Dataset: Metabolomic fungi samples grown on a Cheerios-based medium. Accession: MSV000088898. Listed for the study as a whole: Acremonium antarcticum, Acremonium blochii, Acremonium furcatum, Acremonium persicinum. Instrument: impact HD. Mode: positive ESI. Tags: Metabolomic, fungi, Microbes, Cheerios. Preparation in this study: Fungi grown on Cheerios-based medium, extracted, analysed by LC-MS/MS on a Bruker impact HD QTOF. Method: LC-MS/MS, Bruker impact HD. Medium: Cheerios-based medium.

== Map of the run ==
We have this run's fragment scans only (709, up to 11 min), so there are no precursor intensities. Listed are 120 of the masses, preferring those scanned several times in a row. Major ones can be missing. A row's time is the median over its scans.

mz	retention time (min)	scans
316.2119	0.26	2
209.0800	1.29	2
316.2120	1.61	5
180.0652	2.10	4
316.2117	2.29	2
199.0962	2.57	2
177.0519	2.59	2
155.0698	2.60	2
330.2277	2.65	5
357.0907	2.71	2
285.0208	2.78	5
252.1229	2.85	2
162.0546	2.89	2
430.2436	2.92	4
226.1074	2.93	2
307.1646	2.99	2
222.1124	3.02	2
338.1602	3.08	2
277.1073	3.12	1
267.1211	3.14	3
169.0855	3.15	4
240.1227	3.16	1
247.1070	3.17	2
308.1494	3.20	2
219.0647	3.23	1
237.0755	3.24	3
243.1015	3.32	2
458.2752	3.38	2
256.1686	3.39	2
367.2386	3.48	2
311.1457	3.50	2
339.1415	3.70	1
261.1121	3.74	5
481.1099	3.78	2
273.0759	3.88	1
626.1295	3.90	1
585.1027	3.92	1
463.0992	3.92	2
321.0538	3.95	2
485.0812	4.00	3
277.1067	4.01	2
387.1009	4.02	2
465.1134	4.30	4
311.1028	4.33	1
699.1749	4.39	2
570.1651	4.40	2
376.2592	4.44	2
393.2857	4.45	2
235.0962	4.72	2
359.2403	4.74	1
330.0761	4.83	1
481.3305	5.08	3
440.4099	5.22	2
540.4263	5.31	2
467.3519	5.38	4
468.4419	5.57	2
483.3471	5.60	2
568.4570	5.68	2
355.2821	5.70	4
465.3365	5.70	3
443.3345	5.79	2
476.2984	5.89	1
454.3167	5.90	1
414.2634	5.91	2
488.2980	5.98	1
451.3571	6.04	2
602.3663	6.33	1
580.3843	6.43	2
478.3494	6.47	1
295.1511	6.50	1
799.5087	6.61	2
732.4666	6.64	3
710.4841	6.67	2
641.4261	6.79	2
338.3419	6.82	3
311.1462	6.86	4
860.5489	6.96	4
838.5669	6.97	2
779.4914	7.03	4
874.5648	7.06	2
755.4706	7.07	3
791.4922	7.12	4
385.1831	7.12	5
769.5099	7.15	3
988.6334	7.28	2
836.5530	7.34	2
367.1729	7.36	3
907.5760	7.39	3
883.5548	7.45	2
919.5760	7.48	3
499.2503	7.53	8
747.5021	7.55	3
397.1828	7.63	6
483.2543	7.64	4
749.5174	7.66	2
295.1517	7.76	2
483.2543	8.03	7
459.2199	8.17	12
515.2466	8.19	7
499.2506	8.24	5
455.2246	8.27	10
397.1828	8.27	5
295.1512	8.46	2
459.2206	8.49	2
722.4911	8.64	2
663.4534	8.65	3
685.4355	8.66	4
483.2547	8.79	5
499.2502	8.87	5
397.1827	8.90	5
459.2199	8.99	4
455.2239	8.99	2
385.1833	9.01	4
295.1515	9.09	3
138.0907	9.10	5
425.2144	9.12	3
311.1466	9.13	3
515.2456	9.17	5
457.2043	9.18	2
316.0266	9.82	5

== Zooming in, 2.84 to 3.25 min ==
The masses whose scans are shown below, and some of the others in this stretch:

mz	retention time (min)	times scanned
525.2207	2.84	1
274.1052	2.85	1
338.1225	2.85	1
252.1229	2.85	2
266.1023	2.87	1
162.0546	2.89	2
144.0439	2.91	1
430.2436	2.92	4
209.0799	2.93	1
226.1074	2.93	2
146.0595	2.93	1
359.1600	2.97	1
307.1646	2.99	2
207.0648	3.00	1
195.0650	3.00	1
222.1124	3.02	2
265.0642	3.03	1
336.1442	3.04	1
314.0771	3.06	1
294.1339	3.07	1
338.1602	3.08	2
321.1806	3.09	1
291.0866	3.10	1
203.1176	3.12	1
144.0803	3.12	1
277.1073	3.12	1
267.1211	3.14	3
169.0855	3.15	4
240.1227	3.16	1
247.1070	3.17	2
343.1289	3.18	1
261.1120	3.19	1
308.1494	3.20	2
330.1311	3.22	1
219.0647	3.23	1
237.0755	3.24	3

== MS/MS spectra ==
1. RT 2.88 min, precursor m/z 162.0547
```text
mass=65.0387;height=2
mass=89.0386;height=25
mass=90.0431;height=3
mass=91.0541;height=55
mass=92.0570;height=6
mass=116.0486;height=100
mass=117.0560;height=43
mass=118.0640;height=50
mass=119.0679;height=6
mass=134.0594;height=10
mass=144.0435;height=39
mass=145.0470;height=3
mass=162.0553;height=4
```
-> Level 2: Indole-3-carboxylic acid | C9H7NO2 | [M+H]+ | O=C(O)c1c[nH]c2ccccc12. Class: Indoles and derivatives.
Assigned peaks: 65.0387 C5H5+ (C4H3NO2 lost) | 89.0386 C7H5+ (C2H3NO2 lost) | 91.0541 C7H7+ (C2HNO2 lost) | 116.0486 C8H6N+ (CH2O2 lost) | 117.0560 C8H7N+• | 118.0640 C8H8N+ (CO2 lost) | 144.0435 C9H6NO+ (H2O lost) | 162.0553 C9H8NO2+ precursor

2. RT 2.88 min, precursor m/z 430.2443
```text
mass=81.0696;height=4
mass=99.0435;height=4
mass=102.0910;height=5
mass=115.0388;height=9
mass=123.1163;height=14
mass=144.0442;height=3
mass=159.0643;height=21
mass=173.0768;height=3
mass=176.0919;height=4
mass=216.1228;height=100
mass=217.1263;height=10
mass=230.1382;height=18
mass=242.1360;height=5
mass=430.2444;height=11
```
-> [M+H]+ of C21H35NO8, probably COC(=O)CCC(=O)OCCN1C(C)(C)CC(OC(=O)CCC(=O)OC)CC1(C)C. Class: Carboxylic acids and derivatives.
Possible structures for C21H35NO8 [M+H]+ (probability): COC(=O)CCC(=O)OCCN1C(C)(C)CC(OC(=O)CCC(=O)OC)CC1(C)C (77%) | none of these (23%)
Assigned peaks: 99.0435 C5H7O2+ | 102.0910 C5H12NO+ | 115.0388 C5H7O3+ (*C(=O)CCC(=O)OC) | 123.1163 C9H15+ | 159.0643 C7H11O4+ (*CCOC(=O)CCC(=O)OC) | 216.1228 C10H18NO4+ | 230.1382 C11H20NO4+ | 430.2444 C21H36NO8+ precursor

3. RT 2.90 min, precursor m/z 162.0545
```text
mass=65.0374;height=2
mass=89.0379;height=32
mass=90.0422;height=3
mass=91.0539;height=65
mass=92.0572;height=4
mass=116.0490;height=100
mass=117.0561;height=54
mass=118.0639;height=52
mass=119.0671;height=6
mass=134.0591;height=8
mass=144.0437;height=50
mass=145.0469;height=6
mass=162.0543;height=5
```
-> C9H7NO2, seen as [M+H]+. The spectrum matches Indole-3-carboxylic acid, c1ccc2c(C(=O)O)c[nH]c2c1 (MSI level 2).
Assigned peaks: 89.0379 C7H5+ (C2H3NO2 lost) | 91.0539 C7H7+ (C2HNO2 lost) | 116.0490 C8H6N+ (CH2O2 lost) | 117.0561 C8H7N+• | 118.0639 C8H8N+ (CO2 lost) | 144.0437 C9H6NO+ (H2O lost) | 162.0543 C9H8NO2+ precursor

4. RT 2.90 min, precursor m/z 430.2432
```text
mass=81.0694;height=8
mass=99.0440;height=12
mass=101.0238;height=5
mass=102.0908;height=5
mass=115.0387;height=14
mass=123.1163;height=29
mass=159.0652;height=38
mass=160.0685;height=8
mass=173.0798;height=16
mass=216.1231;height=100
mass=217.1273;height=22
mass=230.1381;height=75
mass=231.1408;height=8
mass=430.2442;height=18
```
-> C21H36NO8+; most likely C21H35NO8 as [M+H]+. No structure assigned.
Possible structures for C21H35NO8 [M+H]+ (probability): COC(=O)CCC(=O)OCCN1C(C)(C)CC(OC(=O)CCC(=O)OC)CC1(C)C (49%) | CC1(C)CC(OC(=O)CCCC(=O)O)CC(C)(C)N1CCOC(=O)CCCC(=O)O (in silico) (3%) | none of these (48%)
Assigned peaks: 81.0694 C6H9+ | 99.0440 C5H7O2+ | 101.0238 C4H5O3+ | 102.0908 C5H12NO+ | 115.0387 C5H7O3+ | 123.1163 C9H15+ | 159.0652 C7H11O4+ | 173.0798 C8H13O4+ | 216.1231 C10H18NO4+ | 230.1381 C11H20NO4+ | 430.2442 C21H36NO8+ precursor

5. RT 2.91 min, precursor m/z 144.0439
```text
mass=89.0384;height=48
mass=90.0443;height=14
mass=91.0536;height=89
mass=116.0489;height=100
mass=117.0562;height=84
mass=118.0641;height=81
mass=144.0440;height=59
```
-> Comes out with scan 1, and the two masses fit one molecule, C9H7NO2, as [M+H]+ there and [M+H-H2O]+ here. That would make the ion C9H6NO+.

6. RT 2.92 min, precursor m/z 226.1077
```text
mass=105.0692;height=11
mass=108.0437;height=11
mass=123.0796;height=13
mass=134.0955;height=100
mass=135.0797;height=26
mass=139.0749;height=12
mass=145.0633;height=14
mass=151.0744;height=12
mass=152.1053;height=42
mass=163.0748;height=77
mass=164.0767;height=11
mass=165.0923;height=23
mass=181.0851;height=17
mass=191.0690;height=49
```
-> The ion is C11H16NO4+.
Assigned peaks: 105.0692 C8H9+ | 135.0797 C9H11O+ (C2H5NO3 lost) | 139.0749 C8H11O2+ (C3H5NO2 lost) | 145.0633 C10H9O+ | 151.0744 C9H11O2+ (C2H5NO2 lost) | 163.0748 C10H11O2+ (CH5NO2 lost) | 181.0851 C10H13O3+ (CH3NO lost) | 191.0690 C11H11O3+ (H2O + NH3 lost)

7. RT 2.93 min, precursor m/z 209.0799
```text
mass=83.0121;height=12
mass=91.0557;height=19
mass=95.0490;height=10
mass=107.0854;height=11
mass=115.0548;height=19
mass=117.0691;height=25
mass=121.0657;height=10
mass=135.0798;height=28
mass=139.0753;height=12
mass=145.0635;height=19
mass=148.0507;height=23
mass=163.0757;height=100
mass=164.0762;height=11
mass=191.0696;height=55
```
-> C11H13O4+; most likely C11H12O4 as [M+H]+. No structure assigned.
Possible structures for C11H12O4 [M+H]+ (probability): 6-Methoxymellein, COc1cc(O)c2c(c1)CC(C)OC2=O (33%) | 6-hydroxy-8-methoxy-3-methyl-3,4-dihydroisocoumarin, COc1cc(O)cc2c1C(=O)OC(C)C2 (9%) | none of these (58%)
Assigned peaks: 83.0121 C4H3O2+ | 95.0490 C6H7O+ | 107.0854 C8H11+ | 117.0691 C9H9+ (C2H4O4 lost) | 135.0798 C9H11O+ (C2H2O3 lost) | 139.0753 C8H11O2+ (C3H2O2 lost) | 145.0635 C10H9O+ (CH2O2 + H2O lost) | 148.0507 C9H8O2+• | 163.0757 C10H11O2+ (CH2O2 lost) | 191.0696 C11H11O3+ (H2O lost)

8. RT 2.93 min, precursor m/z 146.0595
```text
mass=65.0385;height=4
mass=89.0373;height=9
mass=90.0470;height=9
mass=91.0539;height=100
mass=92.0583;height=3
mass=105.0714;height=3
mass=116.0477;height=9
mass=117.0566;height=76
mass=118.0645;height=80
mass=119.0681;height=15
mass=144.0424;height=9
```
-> The ion is C9H8NO+.
Assigned peaks: 89.0373 C7H5+ (C2H3NO lost) | 91.0539 C7H7+ (C2HNO lost) | 117.0566 C8H7N+• | 118.0645 C8H8N+ (CO lost)

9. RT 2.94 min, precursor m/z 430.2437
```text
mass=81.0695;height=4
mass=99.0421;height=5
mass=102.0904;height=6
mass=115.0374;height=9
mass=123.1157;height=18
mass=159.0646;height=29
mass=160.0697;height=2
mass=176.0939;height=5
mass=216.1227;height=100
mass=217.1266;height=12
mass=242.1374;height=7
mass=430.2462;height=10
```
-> [M+H]+ of C21H35NO8, probably COC(=O)CCC(=O)OCCN1C(C)(C)CC(OC(=O)CCC(=O)OC)CC1(C)C. Class: Carboxylic acids and derivatives.
Possible structures for C21H35NO8 [M+H]+ (probability): COC(=O)CCC(=O)OCCN1C(C)(C)CC(OC(=O)CCC(=O)OC)CC1(C)C (78%) | none of these (22%)
Assigned peaks: 81.0695 C6H9+ | 102.0904 C5H12NO+ | 123.1157 C9H15+ | 159.0646 C7H11O4+ (*CCOC(=O)CCC(=O)OC) | 216.1227 C10H18NO4+ | 242.1374 C12H20NO4+ | 430.2462 C21H36NO8+ precursor

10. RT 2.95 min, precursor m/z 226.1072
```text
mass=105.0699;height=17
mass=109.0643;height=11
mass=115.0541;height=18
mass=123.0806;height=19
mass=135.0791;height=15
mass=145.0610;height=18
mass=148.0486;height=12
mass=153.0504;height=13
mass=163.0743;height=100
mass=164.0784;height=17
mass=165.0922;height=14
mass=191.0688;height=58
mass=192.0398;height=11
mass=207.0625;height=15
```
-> The ion is C11H16NO4+.
Assigned peaks: 105.0699 C8H9+ | 109.0643 C7H9O+ | 115.0541 C9H7+ | 135.0791 C9H11O+ (C2H5NO3 lost) | 163.0743 C10H11O2+ (CH5NO2 lost) | 191.0688 C11H11O3+ (H2O + NH3 lost)

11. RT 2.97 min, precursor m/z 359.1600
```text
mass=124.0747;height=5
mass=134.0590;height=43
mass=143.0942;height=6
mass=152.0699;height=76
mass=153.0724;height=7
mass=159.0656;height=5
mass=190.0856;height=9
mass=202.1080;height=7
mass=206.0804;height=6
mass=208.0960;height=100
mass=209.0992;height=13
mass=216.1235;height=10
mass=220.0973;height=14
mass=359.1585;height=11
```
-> C19H23N2O5+; most likely C19H22N2O5 as [M+H]+. No structure assigned.
Assigned peaks: 124.0747 C7H10NO+ | 134.0590 C8H8NO+ | 152.0699 C8H10NO2+ | 159.0656 C7H11O4+ | 190.0856 C11H12NO2+ | 206.0804 C11H12NO3+ | 208.0960 C11H14NO3+ | 359.1585 C19H23N2O5+ precursor

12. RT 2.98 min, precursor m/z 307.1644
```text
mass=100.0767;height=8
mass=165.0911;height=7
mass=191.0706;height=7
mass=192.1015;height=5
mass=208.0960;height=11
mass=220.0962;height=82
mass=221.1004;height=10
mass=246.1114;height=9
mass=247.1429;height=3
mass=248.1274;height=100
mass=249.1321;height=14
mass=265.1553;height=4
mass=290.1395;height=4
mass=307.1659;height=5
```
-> C16H23N2O4+; most likely C16H22N2O4 as [M+H]+. No structure assigned.
Assigned peaks: 165.0911 C10H13O2+ | 192.1015 C11H14NO2+ | 208.0960 C11H14NO3+ (C5H9NO lost) | 220.0962 C12H14NO3+ (C4H9NO lost) | 246.1114 C14H16NO3+ (C2H7NO lost) | 248.1274 C14H18NO3+ (C2H5NO lost) | 307.1659 C16H23N2O4+ precursor

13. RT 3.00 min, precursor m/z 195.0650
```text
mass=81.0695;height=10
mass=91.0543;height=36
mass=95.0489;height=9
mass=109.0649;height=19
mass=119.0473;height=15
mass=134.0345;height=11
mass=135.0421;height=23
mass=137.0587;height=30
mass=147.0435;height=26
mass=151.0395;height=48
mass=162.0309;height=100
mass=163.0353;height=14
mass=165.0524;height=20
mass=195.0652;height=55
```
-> The ion is C10H11O4+.
Possible structures for C10H10O4 [M+H]+ (probability): Meconin, COc1ccc2c(c1OC)C(=O)OC2 (7%) | Metameconine, COc1cc2c(cc1OC)C(=O)OC2 (5%) | 4,5-dimethoxy-3H-2-benzofuran-1-one, COc1ccc2c(c1OC)COC2=O (4%) | none of these (84%)
Assigned peaks: 81.0695 C6H9+ | 91.0543 C7H7+ | 95.0489 C6H7O+ | 109.0649 C7H9O+ (C3H2O3 lost) | 137.0587 C8H9O2+ (C2H2O2 lost) | 147.0435 C9H7O2+ (CH4O2 lost) | 162.0309 C9H6O3+• | 195.0652 C10H11O4+ precursor

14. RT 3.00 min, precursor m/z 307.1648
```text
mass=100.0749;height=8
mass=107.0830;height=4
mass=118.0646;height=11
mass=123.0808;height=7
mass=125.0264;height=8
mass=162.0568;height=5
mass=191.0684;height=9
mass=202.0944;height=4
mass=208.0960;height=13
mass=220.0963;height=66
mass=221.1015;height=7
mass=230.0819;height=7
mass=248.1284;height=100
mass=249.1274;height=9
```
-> C16H23N2O4+; most likely C16H22N2O4 as [M+H]+. No structure assigned.

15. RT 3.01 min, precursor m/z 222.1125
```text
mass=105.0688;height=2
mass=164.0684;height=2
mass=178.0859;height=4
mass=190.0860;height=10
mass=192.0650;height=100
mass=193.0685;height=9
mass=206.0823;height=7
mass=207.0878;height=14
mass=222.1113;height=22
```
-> C12H16NO3+; most likely C12H15NO3 as [M+H]+. No structure assigned.
Possible structures for C12H15NO3 [M+H]+ (probability): hydrocotarnine, COc1c2c(cc3c1OCO3)CCN(C)C2 (17%) | 5,6,7-trimethoxy-3,4-dihydroisoquinoline, COc1cc2c(c(OC)c1OC)CCN=C2 (7%) | 6,7,8-trimethoxy-3,4-dihydroisoquinoline, COc1cc2c(c(OC)c1OC)C=NCC2 (6%) | COc1c(O)cc2c(c1OC)C(C)NC=C2 (in silico) (3%) | none of these (67%)
Assigned peaks: 190.0860 C11H12NO2+ (CH4O lost) | 192.0650 C10H10NO3+ (C2H6 lost) | 207.0878 C11H13NO3+• | 222.1113 C12H16NO3+ precursor

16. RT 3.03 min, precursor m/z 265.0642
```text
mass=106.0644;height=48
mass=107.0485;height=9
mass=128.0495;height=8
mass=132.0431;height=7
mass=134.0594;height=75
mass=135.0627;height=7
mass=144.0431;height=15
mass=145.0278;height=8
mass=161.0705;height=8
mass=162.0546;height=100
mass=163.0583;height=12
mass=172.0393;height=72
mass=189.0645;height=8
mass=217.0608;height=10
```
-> Ion formula probably C12H13N2O3S+.
Possible structures for C12H12N2O3S [M+H]+ (probability): O=C1C(=CNc2ccccc2)OC(=S)N1CCO (in silico) (11%) | none of these (89%)
Assigned peaks: 106.0644 C7H8N+ | 107.0485 C7H7O+ | 128.0495 C9H6N+ | 132.0431 C8H6NO+ | 134.0594 C8H8NO+ | 144.0431 C9H6NO+ | 145.0278 C9H5O2+ | 161.0705 C9H9N2O+ | 162.0546 C9H8NO2+ | 172.0393 C10H6NO2+ (C2H7NOS lost) | 189.0645 C10H9N2O2+ (C2H4OS lost) | 217.0608 C11H9N2O3+ (CH4S lost)

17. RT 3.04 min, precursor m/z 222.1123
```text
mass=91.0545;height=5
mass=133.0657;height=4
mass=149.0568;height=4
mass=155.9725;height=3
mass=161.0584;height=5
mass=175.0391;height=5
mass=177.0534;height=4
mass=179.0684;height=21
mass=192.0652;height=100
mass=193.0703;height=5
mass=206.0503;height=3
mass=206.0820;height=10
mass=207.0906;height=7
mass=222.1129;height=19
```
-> C12H16NO3+; most likely C12H15NO3 as [M+H]+. No structure assigned.
Possible structures for C12H15NO3 [M+H]+ (probability): hydrocotarnine, COc1c2c(cc3c1OCO3)CCN(C)C2 (17%) | 5,6,7-trimethoxy-3,4-dihydroisoquinoline, COc1cc2c(c(OC)c1OC)CCN=C2 (7%) | 6,7,8-trimethoxy-3,4-dihydroisoquinoline, COc1cc2c(c(OC)c1OC)C=NCC2 (6%) | COc1c(O)cc2c(c1OC)C(C)NC=C2 (in silico) (3%) | none of these (67%)
Assigned peaks: 91.0545 C7H7+ | 161.0584 C10H9O2+ (C2H7NO lost) | 177.0534 C10H9O3+ (C2H7N lost) | 192.0652 C10H10NO3+ (C2H6 lost) | 222.1129 C12H16NO3+ precursor

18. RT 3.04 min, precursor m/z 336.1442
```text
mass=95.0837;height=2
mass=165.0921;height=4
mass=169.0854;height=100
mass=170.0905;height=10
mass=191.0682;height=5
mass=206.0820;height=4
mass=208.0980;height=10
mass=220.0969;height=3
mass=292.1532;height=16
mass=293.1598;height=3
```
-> Ion formula probably C17H22NO6+.
Assigned peaks: 169.0854 C9H13O3+ | 292.1532 C16H22NO4+ (CO2 lost)

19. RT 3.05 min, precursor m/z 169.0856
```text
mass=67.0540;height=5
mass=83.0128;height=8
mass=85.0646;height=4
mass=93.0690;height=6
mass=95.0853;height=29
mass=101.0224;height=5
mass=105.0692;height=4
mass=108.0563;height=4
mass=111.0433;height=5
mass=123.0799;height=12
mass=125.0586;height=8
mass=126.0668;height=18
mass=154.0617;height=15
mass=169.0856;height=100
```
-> The ion is C9H13O3+.
Assigned peaks: 67.0540 C5H7+ | 83.0128 C4H3O2+ (C5H10O lost) | 85.0646 C5H9O+ (C4H4O2 lost) | 93.0690 C7H9+ (C2H4O3 lost) | 95.0853 C7H11+ (C2H2O3 lost) | 101.0224 C4H5O3+ (C5H8 lost) | 105.0692 C8H9+ (CH2O2 + H2O lost) | 108.0563 C7H8O+• | 111.0433 C6H7O2+ (C3H6O lost) | 125.0586 C7H9O2+ (C2H4O lost) | 154.0617 C8H10O3+• | 169.0856 C9H13O3+ precursor

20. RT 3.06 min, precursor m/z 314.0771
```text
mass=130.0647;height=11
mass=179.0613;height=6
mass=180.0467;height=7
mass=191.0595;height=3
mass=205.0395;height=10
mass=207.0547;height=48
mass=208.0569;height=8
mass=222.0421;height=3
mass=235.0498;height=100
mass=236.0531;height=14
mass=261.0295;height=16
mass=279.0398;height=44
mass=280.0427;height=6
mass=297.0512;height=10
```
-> C15H12N3O5+; most likely C15H11N3O5 as [M+H]+. No structure assigned.
Assigned peaks: 130.0647 C9H8N+ | 207.0547 C13H7N2O+

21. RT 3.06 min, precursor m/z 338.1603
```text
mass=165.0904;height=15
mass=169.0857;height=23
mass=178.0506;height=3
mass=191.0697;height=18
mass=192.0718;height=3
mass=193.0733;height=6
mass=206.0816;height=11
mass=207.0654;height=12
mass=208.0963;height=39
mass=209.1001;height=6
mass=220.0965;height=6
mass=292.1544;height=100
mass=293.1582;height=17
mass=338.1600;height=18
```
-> C17H24NO6+; most likely C17H23NO6 as [M+H]+. No structure assigned.
Assigned peaks: 165.0904 C10H13O2+ | 169.0857 C9H13O3+ | 191.0697 C11H11O3+ | 207.0654 C11H11O4+ | 208.0963 C11H14NO3+ | 220.0965 C12H14NO3+ | 292.1544 C16H22NO4+ (CH2O2 lost) | 338.1600 C17H24NO6+ precursor

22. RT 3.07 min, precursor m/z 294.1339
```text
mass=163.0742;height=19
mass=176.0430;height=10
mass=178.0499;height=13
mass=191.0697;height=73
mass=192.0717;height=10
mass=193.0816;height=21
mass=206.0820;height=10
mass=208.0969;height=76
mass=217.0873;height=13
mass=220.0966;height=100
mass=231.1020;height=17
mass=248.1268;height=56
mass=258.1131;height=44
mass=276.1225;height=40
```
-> The ion is C15H20NO5+.
Assigned peaks: 163.0742 C10H11O2+ | 178.0499 C9H8NO3+ | 191.0697 C11H11O3+ | 208.0969 C11H14NO3+ (C4H6O2 lost) | 220.0966 C12H14NO3+ (C3H6O2 lost) | 248.1268 C14H18NO3+ (CH2O2 lost) | 276.1225 C15H18NO4+ (H2O lost)

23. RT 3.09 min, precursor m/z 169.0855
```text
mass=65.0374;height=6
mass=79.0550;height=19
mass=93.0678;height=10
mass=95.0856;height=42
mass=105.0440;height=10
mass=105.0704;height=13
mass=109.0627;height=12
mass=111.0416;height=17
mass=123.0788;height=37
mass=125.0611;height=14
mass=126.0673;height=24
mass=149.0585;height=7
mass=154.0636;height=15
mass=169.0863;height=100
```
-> The ion is C9H13O3+. This scan alone may not settle the call.

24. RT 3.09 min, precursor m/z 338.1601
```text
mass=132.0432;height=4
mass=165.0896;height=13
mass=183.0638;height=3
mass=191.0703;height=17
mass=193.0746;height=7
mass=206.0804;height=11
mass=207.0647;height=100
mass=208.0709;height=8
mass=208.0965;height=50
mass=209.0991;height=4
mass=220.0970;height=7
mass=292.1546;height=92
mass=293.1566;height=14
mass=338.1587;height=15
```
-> C17H24NO6+; most likely C17H23NO6 as [M+H]+. No structure assigned.
Assigned peaks: 165.0896 C10H13O2+ | 191.0703 C11H11O3+ | 206.0804 C11H12NO3+ | 207.0647 C11H11O4+ | 208.0965 C11H14NO3+ | 220.0970 C12H14NO3+ | 292.1546 C16H22NO4+ (CH2O2 lost) | 338.1587 C17H24NO6+ precursor

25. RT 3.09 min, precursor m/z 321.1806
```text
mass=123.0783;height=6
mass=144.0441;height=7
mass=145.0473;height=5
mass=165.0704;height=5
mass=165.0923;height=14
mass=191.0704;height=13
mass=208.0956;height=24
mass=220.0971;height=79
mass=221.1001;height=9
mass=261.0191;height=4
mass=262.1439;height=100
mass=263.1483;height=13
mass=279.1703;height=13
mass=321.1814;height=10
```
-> Ion formula probably C17H25N2O4+.
Assigned peaks: 144.0441 C9H6NO+ | 191.0704 C11H11O3+ | 208.0956 C11H14NO3+ | 262.1439 C15H20NO3+ (C2H5NO lost) | 279.1703 C15H23N2O3+ (C2H2O lost) | 321.1814 C17H25N2O4+ precursor

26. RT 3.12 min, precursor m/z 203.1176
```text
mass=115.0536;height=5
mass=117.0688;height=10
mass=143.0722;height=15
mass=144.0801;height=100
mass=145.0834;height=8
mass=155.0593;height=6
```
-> [M+H]+ of N-Acetyltryptamine (C12H14N2O); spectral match. CC(=O)NCCc1c[nH]c2ccccc12 Regioisomers cannot be ruled out by MS2. (Indoles and derivatives).
Assigned peaks: 115.0536 C9H7+ (C3H8N2O lost) | 117.0688 C9H9+ (C3H6N2O lost) | 143.0722 C10H9N+• | 144.0801 C10H10N+ (*CCc1c[nH]c2ccccc12) | 155.0593 C10H7N2+

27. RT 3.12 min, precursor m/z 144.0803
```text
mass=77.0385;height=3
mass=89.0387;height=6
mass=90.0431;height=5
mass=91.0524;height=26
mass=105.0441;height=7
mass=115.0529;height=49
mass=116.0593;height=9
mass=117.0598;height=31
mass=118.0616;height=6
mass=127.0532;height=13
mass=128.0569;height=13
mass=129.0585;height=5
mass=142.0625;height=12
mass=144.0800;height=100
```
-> The ion is C10H10N+. Possibly formed in the source.

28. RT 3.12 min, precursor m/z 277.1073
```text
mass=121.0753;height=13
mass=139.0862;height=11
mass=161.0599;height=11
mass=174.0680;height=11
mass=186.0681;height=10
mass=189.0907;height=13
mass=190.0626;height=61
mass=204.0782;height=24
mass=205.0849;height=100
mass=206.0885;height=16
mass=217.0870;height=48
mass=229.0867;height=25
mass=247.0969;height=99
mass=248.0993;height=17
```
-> C15H17O5+; most likely C15H16O5 as [M+H]+. No structure assigned.

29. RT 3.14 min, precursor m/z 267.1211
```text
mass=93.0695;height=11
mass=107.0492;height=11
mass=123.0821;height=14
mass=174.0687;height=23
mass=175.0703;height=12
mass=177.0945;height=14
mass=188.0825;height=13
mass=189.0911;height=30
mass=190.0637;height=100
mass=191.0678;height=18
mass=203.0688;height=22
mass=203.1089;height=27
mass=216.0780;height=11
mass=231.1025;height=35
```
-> Ion formula probably C14H19O5+. This scan alone may not settle the call.

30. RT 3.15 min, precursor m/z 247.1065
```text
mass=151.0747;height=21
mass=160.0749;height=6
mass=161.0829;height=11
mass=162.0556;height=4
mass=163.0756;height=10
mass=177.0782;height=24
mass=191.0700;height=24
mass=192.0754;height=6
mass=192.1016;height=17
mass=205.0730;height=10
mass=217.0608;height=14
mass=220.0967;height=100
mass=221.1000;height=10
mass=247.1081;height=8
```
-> [M+H]+ of C13H14N2O3; a weak lead is COc1ccc(OC)c2c1CCN(CC#N)C2=O or something close to it.
Possible structures for C13H14N2O3 [M+H]+ (probability): COc1ccc(OC)c2c1CCN(CC#N)C2=O (32%) | none of these (68%)
Assigned peaks: 151.0747 C9H11O2+ (C4H4N2O lost) | 160.0749 C10H10NO+ (C3H5NO2 lost) | 161.0829 C10H11NO+• | 163.0756 C10H11O2+ (C3H4N2O lost) | 177.0782 C10H11NO2+• | 191.0700 C11H11O3+ (C2H4N2 lost) | 192.1016 C11H14NO2+ (C2HNO lost) | 205.0730 C11H11NO3+• | 217.0608 C11H9N2O3+ (C2H6 lost) | 220.0967 C12H14NO3+ (HCN lost) | 247.1081 C13H15N2O3+ precursor

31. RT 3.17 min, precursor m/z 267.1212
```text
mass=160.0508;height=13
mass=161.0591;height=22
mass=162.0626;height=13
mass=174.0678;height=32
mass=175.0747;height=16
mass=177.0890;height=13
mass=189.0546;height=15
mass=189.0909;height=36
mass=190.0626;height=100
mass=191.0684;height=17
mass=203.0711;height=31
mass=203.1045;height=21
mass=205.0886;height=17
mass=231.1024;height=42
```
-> Ion formula probably C14H19O5+. This scan alone may not settle the call.
Possible structures for C14H18O5 [M+H]+ (probability): CCC(=O)C(C)C(=O)C(C)c1cc(O)c(C)c(=O)o1 (in silico) (13%) | none of these (87%)
Assigned peaks: 160.0508 C10H8O2+• | 161.0591 C10H9O2+ | 174.0678 C11H10O2+• | 175.0747 C11H11O2+ (C3H8O3 lost) | 189.0546 C11H9O3+ | 189.0909 C12H13O2+ (C2H6O3 lost) | 190.0626 C11H10O3+•

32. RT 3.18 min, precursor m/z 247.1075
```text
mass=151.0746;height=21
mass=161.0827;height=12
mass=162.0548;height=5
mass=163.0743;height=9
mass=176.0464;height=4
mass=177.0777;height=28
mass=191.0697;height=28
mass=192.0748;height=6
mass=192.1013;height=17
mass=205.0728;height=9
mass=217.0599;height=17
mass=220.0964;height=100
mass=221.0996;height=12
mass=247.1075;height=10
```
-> [M+H]+ of C13H14N2O3; a weak lead is COc1ccc(OC)c2c1CCN(CC#N)C2=O or something close to it.
Possible structures for C13H14N2O3 [M+H]+ (probability): COc1ccc(OC)c2c1CCN(CC#N)C2=O (32%) | none of these (68%)
Assigned peaks: 151.0746 C9H11O2+ (C4H4N2O lost) | 161.0827 C10H11NO+• | 162.0548 C9H8NO2+ (C4H7NO lost) | 163.0743 C10H11O2+ (C3H4N2O lost) | 177.0777 C10H11NO2+• | 191.0697 C11H11O3+ (C2H4N2 lost) | 192.1013 C11H14NO2+ (C2HNO lost) | 217.0599 C11H9N2O3+ (C2H6 lost) | 220.0964 C12H14NO3+ (HCN lost) | 247.1075 C13H15N2O3+ precursor

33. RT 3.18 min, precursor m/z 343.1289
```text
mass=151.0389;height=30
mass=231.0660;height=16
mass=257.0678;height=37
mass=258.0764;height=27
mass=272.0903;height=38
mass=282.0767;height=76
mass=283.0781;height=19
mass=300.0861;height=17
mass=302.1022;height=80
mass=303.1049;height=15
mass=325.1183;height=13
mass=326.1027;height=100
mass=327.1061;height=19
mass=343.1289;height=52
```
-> Tentative formulas, best first: C13H24N2NaO5S+ 0.25; C16H21ClN4NaO+ 0.19. Precursor loses NH3 to 326.1027, H2O to 325.1183.

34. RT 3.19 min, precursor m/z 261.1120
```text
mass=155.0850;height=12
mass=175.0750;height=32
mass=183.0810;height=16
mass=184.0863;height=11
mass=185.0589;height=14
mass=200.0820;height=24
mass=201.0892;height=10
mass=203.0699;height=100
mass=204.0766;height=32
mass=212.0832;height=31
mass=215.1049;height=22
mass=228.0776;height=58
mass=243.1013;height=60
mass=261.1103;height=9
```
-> The ion is C15H17O4+.
Assigned peaks: 155.0850 C12H11+ | 175.0750 C11H11O2+ (C4H6O2 lost) | 185.0589 C12H9O2+ (C3H8O2 lost) | 200.0820 C13H12O2+• | 203.0699 C12H11O3+ (C3H6O lost) | 204.0766 C12H12O3+• | 212.0832 C14H12O2+• | 228.0776 C14H12O3+• | 243.1013 C15H15O3+ (H2O lost) | 261.1103 C15H17O4+ precursor

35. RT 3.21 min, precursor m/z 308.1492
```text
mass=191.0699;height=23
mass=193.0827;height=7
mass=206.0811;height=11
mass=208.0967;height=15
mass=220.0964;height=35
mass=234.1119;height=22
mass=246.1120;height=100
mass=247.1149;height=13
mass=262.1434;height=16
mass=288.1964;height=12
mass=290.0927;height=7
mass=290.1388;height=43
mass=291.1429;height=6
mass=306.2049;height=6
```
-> C16H22NO5+; most likely C16H21NO5 as [M+H]+. No structure assigned.
Assigned peaks: 191.0699 C11H11O3+ | 206.0811 C11H12NO3+ | 208.0967 C11H14NO3+ | 220.0964 C12H14NO3+ (C4H8O2 lost) | 234.1119 C13H16NO3+ (C3H6O2 lost) | 246.1120 C14H16NO3+ (C2H6O2 lost) | 262.1434 C15H20NO3+ (CH2O2 lost) | 290.1388 C16H20NO4+ (H2O lost)

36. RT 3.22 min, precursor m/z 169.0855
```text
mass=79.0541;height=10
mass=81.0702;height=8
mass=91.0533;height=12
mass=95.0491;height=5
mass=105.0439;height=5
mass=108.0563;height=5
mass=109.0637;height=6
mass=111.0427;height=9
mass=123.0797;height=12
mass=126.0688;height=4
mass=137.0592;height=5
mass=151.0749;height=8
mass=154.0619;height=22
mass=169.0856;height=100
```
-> C9H13O3+; most likely C9H12O3 as [M+H]+. No structure assigned.
Assigned peaks: 79.0541 C6H7+ (C3H6O3 lost) | 81.0702 C6H9+ (C3H4O3 lost) | 91.0533 C7H7+ (C2H6O3 lost) | 95.0491 C6H7O+ (C3H6O2 lost) | 108.0563 C7H8O+• | 109.0637 C7H9O+ (C2H4O2 lost) | 111.0427 C6H7O2+ (C3H6O lost) | 137.0592 C8H9O2+ (CH4O lost) | 151.0749 C9H11O2+ (H2O lost) | 154.0619 C8H10O3+• | 169.0856 C9H13O3+ precursor

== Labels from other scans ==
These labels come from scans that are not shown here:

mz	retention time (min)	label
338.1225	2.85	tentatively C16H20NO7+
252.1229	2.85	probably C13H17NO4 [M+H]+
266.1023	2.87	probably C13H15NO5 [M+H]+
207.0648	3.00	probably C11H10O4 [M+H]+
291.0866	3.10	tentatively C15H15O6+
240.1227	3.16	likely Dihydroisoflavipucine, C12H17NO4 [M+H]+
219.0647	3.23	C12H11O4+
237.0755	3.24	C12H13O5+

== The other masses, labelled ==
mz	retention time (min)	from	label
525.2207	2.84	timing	probably [2M+Na]+ of the molecule that gives 252.1229 (C13H17NO4)
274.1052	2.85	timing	probably [M+Na]+ of the molecule that gives 252.1229 (C13H17NO4)
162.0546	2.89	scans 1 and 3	putatively Indole-3-carboxylic acid, C9H7NO2 [M+H]+
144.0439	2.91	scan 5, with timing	probably [M+H-H2O]+ of the molecule that gives 162.0546 (putatively Indole-3-carboxylic acid)
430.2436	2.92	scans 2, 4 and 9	likely COC(=O)CCC(=O)OCCN1C(C)(C)CC(OC(=O)CCC(=O)OC)CC1(C)C, C21H35NO8 [M+H]+, usually a lab contaminant
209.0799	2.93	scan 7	probably C11H12O4 [M+H]+
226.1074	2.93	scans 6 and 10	C11H16NO4+
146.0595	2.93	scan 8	C9H8NO+
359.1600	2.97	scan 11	probably C19H22N2O5 [M+H]+
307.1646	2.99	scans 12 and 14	probably C16H22N2O4 [M+H]+
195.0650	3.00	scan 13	C10H11O4+
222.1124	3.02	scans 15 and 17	probably C12H15NO3 [M+H]+
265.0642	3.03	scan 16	tentatively C12H13N2O3S+
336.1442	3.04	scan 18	tentatively C17H22NO6+
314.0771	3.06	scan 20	probably C15H11N3O5 [M+H]+
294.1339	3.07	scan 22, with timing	probably [M+NH4]+ of the molecule that gives 277.1073 (C15H16O5)
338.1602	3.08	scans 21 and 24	probably C17H23NO6 [M+H]+
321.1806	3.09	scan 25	tentatively C17H25N2O4+
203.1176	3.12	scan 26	putatively N-Acetyltryptamine, C12H14N2O [M+H]+
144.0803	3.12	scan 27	probably C10H10N+
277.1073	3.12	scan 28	probably C15H16O5 [M+H]+
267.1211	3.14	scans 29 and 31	tentatively C14H19O5+
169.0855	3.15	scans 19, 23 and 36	probably C9H12O3 [M+H]+
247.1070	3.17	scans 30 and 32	tentatively COc1ccc(OC)c2c1CCN(CC#N)C2=O or an isomer, C13H14N2O3 [M+H]+
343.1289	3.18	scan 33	unknown
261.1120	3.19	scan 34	C15H17O4+
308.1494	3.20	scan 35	probably C16H21NO5 [M+H]+
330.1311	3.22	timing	probably [M+Na]+ of the molecule that gives 308.1494 (C16H21NO5)

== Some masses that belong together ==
- At 2.85 min, 3 masses probably come from one molecule, C13H17NO4: 252.1229 [M+H]+, 274.1052 [M+Na]+ and 525.2207 [2M+Na]+.
- At 2.89 min, 2 masses probably come from one molecule, putatively Indole-3-carboxylic acid (C9H7NO2): 162.0546 [M+H]+ and 144.0439 [M+H-H2O]+.
- At 3.12 min, 2 masses probably come from one molecule, C15H16O5: 277.1073 [M+H]+ and 294.1339 [M+NH4]+.
- At 3.20 min, 2 masses probably come from one molecule, C16H21NO5: 308.1494 [M+H]+ and 330.1311 [M+Na]+.